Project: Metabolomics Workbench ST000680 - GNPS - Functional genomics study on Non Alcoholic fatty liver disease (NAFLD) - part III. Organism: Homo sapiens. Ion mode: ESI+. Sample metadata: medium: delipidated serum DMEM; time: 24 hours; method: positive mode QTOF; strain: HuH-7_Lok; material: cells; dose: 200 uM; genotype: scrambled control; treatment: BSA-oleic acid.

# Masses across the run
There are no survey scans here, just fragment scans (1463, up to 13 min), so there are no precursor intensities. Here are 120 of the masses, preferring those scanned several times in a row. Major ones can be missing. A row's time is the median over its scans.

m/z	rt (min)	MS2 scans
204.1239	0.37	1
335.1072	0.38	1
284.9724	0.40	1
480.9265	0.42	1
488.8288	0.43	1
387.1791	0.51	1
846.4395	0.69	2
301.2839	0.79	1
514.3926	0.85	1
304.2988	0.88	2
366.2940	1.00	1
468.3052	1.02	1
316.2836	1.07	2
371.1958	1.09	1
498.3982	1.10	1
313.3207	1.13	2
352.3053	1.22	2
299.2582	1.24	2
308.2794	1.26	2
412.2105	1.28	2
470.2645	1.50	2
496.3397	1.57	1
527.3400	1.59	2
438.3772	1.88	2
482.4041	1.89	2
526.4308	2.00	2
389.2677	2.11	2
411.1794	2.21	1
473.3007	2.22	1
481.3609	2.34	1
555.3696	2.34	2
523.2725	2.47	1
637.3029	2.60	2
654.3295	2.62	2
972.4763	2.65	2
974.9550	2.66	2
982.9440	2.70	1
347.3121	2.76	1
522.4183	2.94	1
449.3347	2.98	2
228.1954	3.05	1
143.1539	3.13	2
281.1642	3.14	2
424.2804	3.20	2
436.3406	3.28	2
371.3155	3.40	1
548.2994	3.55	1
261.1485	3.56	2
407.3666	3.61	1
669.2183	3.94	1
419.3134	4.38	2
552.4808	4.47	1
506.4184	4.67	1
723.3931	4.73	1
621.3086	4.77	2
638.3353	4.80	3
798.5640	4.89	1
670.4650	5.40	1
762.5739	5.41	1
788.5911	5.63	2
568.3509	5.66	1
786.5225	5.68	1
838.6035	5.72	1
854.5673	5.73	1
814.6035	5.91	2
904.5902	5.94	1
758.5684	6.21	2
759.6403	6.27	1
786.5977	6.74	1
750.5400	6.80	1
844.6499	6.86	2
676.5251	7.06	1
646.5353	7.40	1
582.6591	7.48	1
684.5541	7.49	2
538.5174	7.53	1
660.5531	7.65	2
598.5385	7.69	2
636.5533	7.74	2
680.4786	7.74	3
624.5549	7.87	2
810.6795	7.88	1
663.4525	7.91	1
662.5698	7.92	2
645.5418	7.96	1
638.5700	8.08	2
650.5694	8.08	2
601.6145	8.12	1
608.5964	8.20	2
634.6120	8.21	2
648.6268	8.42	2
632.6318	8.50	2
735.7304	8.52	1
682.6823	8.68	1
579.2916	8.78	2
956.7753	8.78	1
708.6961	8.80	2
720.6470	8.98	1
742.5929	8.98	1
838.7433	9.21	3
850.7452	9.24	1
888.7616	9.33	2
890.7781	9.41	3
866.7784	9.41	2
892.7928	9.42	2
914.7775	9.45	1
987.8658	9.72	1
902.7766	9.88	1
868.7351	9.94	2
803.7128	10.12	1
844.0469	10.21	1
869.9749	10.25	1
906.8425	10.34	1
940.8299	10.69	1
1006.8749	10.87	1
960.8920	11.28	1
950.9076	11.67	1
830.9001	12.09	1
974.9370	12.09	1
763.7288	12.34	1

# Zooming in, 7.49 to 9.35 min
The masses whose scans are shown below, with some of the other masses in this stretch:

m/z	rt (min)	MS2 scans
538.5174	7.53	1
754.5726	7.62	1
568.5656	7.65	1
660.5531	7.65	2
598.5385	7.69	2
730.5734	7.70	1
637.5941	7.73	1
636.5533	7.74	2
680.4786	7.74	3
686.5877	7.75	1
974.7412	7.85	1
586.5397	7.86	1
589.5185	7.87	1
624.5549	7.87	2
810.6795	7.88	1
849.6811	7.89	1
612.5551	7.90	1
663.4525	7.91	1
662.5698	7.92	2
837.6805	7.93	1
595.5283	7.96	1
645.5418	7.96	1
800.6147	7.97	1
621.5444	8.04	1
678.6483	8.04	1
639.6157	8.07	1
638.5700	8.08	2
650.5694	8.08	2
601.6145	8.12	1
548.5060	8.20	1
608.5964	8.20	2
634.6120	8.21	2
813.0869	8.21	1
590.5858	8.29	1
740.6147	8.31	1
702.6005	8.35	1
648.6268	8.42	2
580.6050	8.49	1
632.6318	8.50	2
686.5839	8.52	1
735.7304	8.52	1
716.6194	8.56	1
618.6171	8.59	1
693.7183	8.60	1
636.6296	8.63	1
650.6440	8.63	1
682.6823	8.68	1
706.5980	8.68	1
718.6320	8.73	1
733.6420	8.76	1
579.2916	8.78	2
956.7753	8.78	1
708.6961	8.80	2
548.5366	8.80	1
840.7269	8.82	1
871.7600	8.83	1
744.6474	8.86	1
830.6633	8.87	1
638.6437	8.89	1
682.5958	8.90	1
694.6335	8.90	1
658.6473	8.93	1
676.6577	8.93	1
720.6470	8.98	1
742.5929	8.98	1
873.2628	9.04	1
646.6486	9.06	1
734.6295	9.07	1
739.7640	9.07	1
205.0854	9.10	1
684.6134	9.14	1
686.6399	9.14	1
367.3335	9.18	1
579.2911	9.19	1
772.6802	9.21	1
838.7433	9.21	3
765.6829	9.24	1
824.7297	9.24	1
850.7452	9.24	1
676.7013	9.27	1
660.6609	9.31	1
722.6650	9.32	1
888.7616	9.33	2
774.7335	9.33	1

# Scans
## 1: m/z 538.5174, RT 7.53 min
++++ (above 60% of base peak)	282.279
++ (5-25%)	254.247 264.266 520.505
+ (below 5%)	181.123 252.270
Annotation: Fragments: 282.279 C18H36NO+, 254.247 C16H32NO+. A weak lead: Cer 34:1;O2, C34H67NO3, [M+H]+.

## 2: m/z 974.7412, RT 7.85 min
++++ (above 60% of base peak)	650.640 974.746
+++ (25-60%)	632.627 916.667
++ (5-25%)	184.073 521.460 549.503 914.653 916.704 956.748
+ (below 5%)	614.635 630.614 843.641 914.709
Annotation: Best ion formula, uncertain: C54H102NO13+. What was isolated is the M+2 isotope of that ion.

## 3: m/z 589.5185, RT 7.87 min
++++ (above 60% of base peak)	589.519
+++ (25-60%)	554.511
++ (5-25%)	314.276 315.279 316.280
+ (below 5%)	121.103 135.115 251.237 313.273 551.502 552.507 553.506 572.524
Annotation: Best ion formula, uncertain: C38H69O4+. This ion alone may not settle the call.

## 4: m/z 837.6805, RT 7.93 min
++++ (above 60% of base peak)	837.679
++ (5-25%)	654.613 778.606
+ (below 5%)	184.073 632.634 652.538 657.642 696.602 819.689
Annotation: Likely formula C47H95N2O6P ([M+Na]+, ion C47H95N2NaO6P+).

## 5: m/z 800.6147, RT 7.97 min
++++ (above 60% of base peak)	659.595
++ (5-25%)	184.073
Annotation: Peaks explained: 659.595 C43H79O4+, 184.073 C5H15NO4P+. The ion is C45H87NO8P+. Class: Glycerophospholipids.

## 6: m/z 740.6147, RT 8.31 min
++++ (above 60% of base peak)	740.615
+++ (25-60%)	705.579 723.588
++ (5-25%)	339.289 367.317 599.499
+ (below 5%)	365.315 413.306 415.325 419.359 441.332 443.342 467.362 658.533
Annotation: Likely formula C47H78O5 ([M+NH4]+, ion C47H82NO5+).

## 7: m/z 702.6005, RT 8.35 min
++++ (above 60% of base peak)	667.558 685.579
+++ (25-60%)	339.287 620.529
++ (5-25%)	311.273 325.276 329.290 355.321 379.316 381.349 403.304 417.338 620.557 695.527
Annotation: Best ion formula, uncertain: C42H81NNaO5+. This ion alone may not settle the call.

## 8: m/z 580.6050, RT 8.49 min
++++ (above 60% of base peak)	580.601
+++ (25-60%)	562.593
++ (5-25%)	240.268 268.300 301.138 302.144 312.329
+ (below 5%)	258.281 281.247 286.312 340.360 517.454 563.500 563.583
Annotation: Best ion formula, uncertain: C38H78NO2+. A better scan would help confirm this.
Ranked candidates for C38H77NO2 [M+H]+:
- 18% N-(1-hydroxyoctadecan-2-yl)icosanamide, CCCCCCCCCCCCCCCCCCCC(=O)NC(CO)CCCCCCCCCCCCCCCC
- 5% N-[(2S,3R)-3-hydroxyoctadecan-2-yl]icosanamide, CCCCCCCCCCCCCCCCCCCC(=O)NC(C)C(O)CCCCCCCCCCCCCCC
- 77% other

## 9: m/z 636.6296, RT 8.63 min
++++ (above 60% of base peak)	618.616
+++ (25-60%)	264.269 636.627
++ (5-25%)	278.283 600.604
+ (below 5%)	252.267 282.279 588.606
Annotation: ceramide; Cer 41:1;O2; C41H81NO3; [M+H]+.

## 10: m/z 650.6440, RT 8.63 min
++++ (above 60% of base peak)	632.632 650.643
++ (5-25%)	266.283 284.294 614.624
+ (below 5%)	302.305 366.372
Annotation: Fragment formulas: 632.632 C42H82NO2+, 614.624 C42H80NO+, 284.294 C18H38NO+, 266.283 C18H36N+. The ion is C42H84NO3+. Class: Sphingolipids.

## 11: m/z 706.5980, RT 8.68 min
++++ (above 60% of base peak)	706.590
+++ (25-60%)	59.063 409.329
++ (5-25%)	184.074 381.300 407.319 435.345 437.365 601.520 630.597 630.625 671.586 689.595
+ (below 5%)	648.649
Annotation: Fragments: 601.520 C39H69O4+, 435.345 C27H47O4+, 409.329 C25H45O4+, 381.300 C23H41O4+. Level 3: TG 40:3 | C43H76O6 | [M+NH4]+.

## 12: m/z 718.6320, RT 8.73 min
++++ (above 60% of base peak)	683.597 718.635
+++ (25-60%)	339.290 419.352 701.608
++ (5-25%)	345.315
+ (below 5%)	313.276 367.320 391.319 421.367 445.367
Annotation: Peaks explained: 701.608 C45H81O5+, 683.597 C45H79O4+, 419.352 C27H47O3+, 345.315 C24H41O+, 339.290 C21H39O3+. Level 3: DG 18:1_24:3 | C45H80O5 | [M+NH4]+. Chain lengths come from the fragments; sn-positions and double-bond positions are open.

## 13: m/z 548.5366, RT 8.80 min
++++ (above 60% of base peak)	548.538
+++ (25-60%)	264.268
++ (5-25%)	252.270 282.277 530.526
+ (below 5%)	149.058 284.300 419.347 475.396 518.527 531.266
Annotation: Assigned ions: 530.526 C36H68NO+, 282.277 C18H36NO+, 264.268 C18H34N+, 252.270 C17H34N+. The fragments point to ceramide: Cer 18:1;O2/18:0, C36H71NO3, [M+H-H2O]+. Double-bond positions are not determined.

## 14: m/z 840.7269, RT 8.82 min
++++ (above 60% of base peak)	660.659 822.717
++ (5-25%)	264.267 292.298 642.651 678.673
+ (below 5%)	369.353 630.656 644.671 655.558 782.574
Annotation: Fragment formulas: 822.717 C50H96NO7+, 292.298 C20H38N+, 264.267 C18H34N+. Likely formula C50H97NO8 ([M+H]+, ion C50H98NO8+). Class: Sphingolipids.

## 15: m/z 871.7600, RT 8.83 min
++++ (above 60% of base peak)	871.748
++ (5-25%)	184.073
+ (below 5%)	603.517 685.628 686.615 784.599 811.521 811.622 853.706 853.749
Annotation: Fragments: 853.749 C51H102N2O5P+, 685.628 C42H86O4P+, 184.073 C5H15NO4P+. Lipid: SM 46:1;O2 (C51H103N2O6P, [M+H]+).

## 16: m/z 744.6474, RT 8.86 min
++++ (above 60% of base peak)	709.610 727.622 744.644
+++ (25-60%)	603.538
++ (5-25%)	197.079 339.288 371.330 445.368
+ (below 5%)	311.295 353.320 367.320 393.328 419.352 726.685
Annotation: Fragment formulas: 727.622 C47H83O5+, 709.610 C47H81O4+, 603.538 C39H71O4+, 445.368 C29H49O3+, 371.330 C26H43O+, 339.288 C21H39O3+. Level 3: DG 18:1_26:4 | C47H82O5 | [M+NH4]+.

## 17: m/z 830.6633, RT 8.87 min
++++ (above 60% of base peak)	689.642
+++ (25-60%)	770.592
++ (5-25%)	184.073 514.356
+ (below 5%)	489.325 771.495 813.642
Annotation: Fragments: 689.642 C45H85O4+, 184.073 C5H15NO4P+. Precursor ion composition C47H93NO8P+; no structure assigned.

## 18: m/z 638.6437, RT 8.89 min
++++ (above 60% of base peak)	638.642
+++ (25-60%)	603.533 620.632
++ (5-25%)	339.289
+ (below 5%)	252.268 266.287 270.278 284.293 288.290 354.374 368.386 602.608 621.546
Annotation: Fragments: 620.632 C41H82NO2+, 339.289 C21H39O3+. Likely formula C41H83NO3 ([M+H]+, ion C41H84NO3+). Class: Sphingolipids.

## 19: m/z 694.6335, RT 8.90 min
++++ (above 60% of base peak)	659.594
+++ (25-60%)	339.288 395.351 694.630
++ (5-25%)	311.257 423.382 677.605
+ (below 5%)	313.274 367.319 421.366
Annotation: Fragments: 677.605 C43H81O5+, 659.594 C43H79O4+, 423.382 C27H51O3+, 395.351 C25H47O3+, 339.288 C21H39O3+, 311.257 C19H35O3+. The fragments point to diacylglycerol: DG 18:1_22:1, C43H80O5, [M+NH4]+.

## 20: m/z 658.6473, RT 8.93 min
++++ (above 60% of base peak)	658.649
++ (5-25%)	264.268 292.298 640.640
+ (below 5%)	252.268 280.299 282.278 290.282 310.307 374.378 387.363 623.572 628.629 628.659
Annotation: Assigned product ions: 292.298 C20H38N+, 264.268 C18H34N+. The ion is C44H84NO2+.

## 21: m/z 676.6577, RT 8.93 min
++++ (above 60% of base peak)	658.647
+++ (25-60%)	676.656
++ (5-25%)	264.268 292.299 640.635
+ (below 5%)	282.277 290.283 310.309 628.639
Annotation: Assigned ions: 658.647 C44H84NO2+, 264.268 C18H34N+. A weak lead: Cer 44:2;O2, C44H85NO3, [M+H]+.

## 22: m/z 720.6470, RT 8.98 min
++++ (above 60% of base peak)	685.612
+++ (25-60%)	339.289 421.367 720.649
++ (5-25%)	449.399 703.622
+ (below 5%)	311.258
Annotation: Fragment formulas: 685.612 C45H81O4+, 421.367 C27H49O3+. DG 18:1_24:2, C45H82O5, [M+NH4]+; diacylglycerol by its class-specific fragments.

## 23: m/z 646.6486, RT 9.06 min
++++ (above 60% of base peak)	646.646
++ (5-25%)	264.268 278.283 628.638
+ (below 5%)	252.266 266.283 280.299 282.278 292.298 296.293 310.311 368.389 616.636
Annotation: Assigned ions: 628.638 C43H82NO+, 278.283 C19H36N+, 264.268 C18H34N+. The ion is C43H84NO2+. Class: Sphingolipids.

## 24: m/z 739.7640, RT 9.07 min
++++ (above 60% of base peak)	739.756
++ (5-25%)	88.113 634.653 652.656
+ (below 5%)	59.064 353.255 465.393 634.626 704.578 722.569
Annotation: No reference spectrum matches. Candidate ion formulas, none certain: C47H99N2O3+ 0.22. By mass alone: 88.113 C5H14N+.

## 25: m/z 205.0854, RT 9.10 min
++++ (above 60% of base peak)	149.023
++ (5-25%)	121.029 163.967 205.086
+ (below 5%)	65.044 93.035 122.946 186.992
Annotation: Fragment formulas: 149.023 C8H5O3+, 121.029 C7H5O2+. Likely Monobutyl phthalate, CCCCOC(=O)c1ccccc1C(=O)O or a close isomer (C12H14O4, [M+H-H2O]+). Class: Benzene and substituted derivatives.
Ranked candidates for C12H14O4 [M+H-H2O]+:
- 40% Monobutyl phthalate, CCCCOC(=O)c1ccccc1C(=O)O
- 60% other

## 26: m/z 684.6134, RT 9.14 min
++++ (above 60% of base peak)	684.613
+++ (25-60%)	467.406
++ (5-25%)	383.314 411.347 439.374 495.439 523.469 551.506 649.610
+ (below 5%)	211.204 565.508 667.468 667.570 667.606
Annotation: The ion is C41H82NO6+. A better scan would help confirm this.

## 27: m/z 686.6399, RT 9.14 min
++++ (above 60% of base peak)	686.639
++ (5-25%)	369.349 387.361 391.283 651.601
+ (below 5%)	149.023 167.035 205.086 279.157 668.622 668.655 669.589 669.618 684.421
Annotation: Likely the lipid Cer 43:1;O2 (C43H85NO3, [M+Na]+). This ion alone may not settle the call.

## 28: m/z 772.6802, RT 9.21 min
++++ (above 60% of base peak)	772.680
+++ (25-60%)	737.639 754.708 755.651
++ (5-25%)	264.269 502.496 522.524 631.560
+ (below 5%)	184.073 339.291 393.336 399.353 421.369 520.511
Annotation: Assigned product ions: 755.651 C49H87O5+, 522.524 C34H68NO2+, 502.496 C34H64NO+, 264.269 C18H34N+. The ion is C49H90NO5+.

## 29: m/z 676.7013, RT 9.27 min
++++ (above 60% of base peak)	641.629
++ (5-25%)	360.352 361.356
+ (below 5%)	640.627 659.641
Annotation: Likely inorganic or metal-containing ion.

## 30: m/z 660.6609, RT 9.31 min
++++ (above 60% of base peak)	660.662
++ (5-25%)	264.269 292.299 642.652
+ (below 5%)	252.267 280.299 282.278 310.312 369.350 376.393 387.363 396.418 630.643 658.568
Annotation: Fragments: 642.652 C44H84NO+, 310.312 C20H40NO+, 292.299 C20H38N+, 282.278 C18H36NO+, 280.299 C19H38N+, 264.269 C18H34N+. The ion is C44H86NO2+.

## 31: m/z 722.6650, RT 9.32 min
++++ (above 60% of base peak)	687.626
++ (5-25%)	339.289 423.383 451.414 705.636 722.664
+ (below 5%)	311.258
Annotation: Fragments: 687.626 C45H83O4+, 423.383 C27H51O3+. Fragments are those of a diacylglycerol. Mass fits DG 18:1_24:1, C45H84O5, as [M+NH4]+. Chain lengths come from the fragments; sn-positions and double-bond positions are open.

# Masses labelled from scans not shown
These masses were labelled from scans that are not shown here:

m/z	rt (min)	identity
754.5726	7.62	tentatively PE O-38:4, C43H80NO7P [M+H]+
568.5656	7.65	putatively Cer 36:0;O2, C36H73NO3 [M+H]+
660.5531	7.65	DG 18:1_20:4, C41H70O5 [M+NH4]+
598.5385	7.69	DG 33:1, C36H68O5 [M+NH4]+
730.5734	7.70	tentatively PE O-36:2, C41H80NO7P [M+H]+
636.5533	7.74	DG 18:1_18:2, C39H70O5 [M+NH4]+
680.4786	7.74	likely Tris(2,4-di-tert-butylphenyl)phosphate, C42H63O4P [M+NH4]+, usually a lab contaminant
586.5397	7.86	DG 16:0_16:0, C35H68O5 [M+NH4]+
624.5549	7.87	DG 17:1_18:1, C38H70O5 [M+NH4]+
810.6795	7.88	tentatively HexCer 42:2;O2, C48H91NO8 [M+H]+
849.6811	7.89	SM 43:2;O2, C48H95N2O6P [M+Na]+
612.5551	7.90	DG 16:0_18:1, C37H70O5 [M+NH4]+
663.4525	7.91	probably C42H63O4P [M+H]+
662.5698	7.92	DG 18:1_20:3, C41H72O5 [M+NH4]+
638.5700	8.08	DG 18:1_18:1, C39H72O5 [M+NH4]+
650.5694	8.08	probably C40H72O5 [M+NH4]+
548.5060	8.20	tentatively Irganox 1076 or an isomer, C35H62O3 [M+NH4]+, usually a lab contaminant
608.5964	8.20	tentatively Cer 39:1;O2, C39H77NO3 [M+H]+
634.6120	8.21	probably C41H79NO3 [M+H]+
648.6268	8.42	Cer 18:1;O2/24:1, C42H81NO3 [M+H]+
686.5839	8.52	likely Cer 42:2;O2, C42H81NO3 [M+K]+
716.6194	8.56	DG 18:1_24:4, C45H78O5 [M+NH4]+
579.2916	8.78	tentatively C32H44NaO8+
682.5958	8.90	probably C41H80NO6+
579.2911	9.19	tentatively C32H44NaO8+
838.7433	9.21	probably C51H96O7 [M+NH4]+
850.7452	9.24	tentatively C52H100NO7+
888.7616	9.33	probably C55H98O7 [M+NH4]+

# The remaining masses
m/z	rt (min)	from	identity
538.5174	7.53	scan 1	tentatively Cer 34:1;O2, C34H67NO3 [M+H]+
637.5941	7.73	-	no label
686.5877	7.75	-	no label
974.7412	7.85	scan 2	perhaps an isotope peak of C54H102NO13+
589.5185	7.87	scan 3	tentatively C38H69O4+
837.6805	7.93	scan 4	probably C47H95N2O6P [M+Na]+
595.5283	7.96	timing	probably [M+H]+ of the molecule that gives 612.5551 (DG 16:0_18:1)
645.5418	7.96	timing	probably [M+H]+ of the molecule that gives 662.5698 (DG 18:1_20:3)
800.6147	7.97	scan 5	C45H87NO8P+
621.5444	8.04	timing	probably [M+H]+ of the molecule that gives 638.5700 (DG 18:1_18:1)
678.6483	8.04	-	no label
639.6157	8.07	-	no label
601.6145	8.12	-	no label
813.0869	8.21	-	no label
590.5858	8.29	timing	probably [M+H-H2O]+ of the molecule that gives 608.5964 (tentatively Cer 39:1;O2)
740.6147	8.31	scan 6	probably C47H78O5 [M+NH4]+
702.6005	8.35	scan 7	tentatively C42H81NNaO5+
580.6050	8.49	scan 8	tentatively C38H78NO2+
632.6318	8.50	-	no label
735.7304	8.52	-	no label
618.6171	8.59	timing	probably [M+H-H2O]+ of the molecule that gives 636.6296 (Cer 41:1;O2)
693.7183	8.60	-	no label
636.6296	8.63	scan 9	Cer 41:1;O2, C41H81NO3 [M+H]+
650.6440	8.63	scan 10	C42H84NO3+
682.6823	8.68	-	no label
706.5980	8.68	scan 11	TG 40:3, C43H76O6 [M+NH4]+
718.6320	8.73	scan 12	DG 18:1_24:3, C45H80O5 [M+NH4]+
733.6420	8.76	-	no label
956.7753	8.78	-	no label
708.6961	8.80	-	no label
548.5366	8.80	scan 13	Cer 18:1;O2/18:0, C36H71NO3 [M+H-H2O]+
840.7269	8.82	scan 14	probably C50H97NO8 [M+H]+
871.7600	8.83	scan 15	SM 46:1;O2, C51H103N2O6P [M+H]+
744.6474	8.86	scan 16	DG 18:1_26:4, C47H82O5 [M+NH4]+
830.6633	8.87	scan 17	C47H93NO8P+
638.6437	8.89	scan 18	probably C41H83NO3 [M+H]+
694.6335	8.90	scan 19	DG 18:1_22:1, C43H80O5 [M+NH4]+
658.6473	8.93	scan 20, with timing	probably [M+H-H2O]+ of the molecule that gives 676.6577 (tentatively Cer 44:2;O2)
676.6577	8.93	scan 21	tentatively Cer 44:2;O2, C44H85NO3 [M+H]+
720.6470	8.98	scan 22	DG 18:1_24:2, C45H82O5 [M+NH4]+
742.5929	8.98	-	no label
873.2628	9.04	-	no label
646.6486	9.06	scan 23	C43H84NO2+
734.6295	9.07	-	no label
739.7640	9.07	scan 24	no label
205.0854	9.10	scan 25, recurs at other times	likely Monobutyl phthalate or an isomer, C12H14O4 [M+H-H2O]+, usually a lab contaminant (perhaps background, or a peak's tail)
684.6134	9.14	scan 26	probably C41H82NO6+
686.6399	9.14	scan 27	likely Cer 43:1;O2, C43H85NO3 [M+Na]+
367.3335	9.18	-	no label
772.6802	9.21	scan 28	probably C49H90NO5+
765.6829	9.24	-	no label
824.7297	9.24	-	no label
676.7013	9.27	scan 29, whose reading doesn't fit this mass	no label
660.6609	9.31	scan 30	C44H86NO2+
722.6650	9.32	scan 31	DG 18:1_24:1, C45H84O5 [M+NH4]+
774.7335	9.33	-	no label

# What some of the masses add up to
- At 7.90 min, 2 masses probably come from one molecule, DG 16:0_18:1 (C37H70O5): 612.5551 [M+NH4]+ and 595.5283 [M+H]+.
- At 7.92 min, 2 masses probably come from one molecule, DG 18:1_20:3 (C41H72O5): 662.5698 [M+NH4]+ and 645.5418 [M+H]+.
- At 8.08 min, 2 masses probably come from one molecule, DG 18:1_18:1 (C39H72O5): 638.5700 [M+NH4]+ and 621.5444 [M+H]+.
- At 8.20 min, 2 masses probably come from one molecule, tentatively Cer 39:1;O2 (C39H77NO3): 608.5964 [M+H]+ and 590.5858 [M+H-H2O]+.
- At 8.63 min, 2 masses probably come from one molecule, Cer 41:1;O2 (C41H81NO3): 636.6296 [M+H]+ and 618.6171 [M+H-H2O]+.
- At 8.93 min, 2 masses probably come from one molecule, tentatively Cer 44:2;O2 (C44H85NO3): 676.6577 [M+H]+ and 658.6473 [M+H-H2O]+.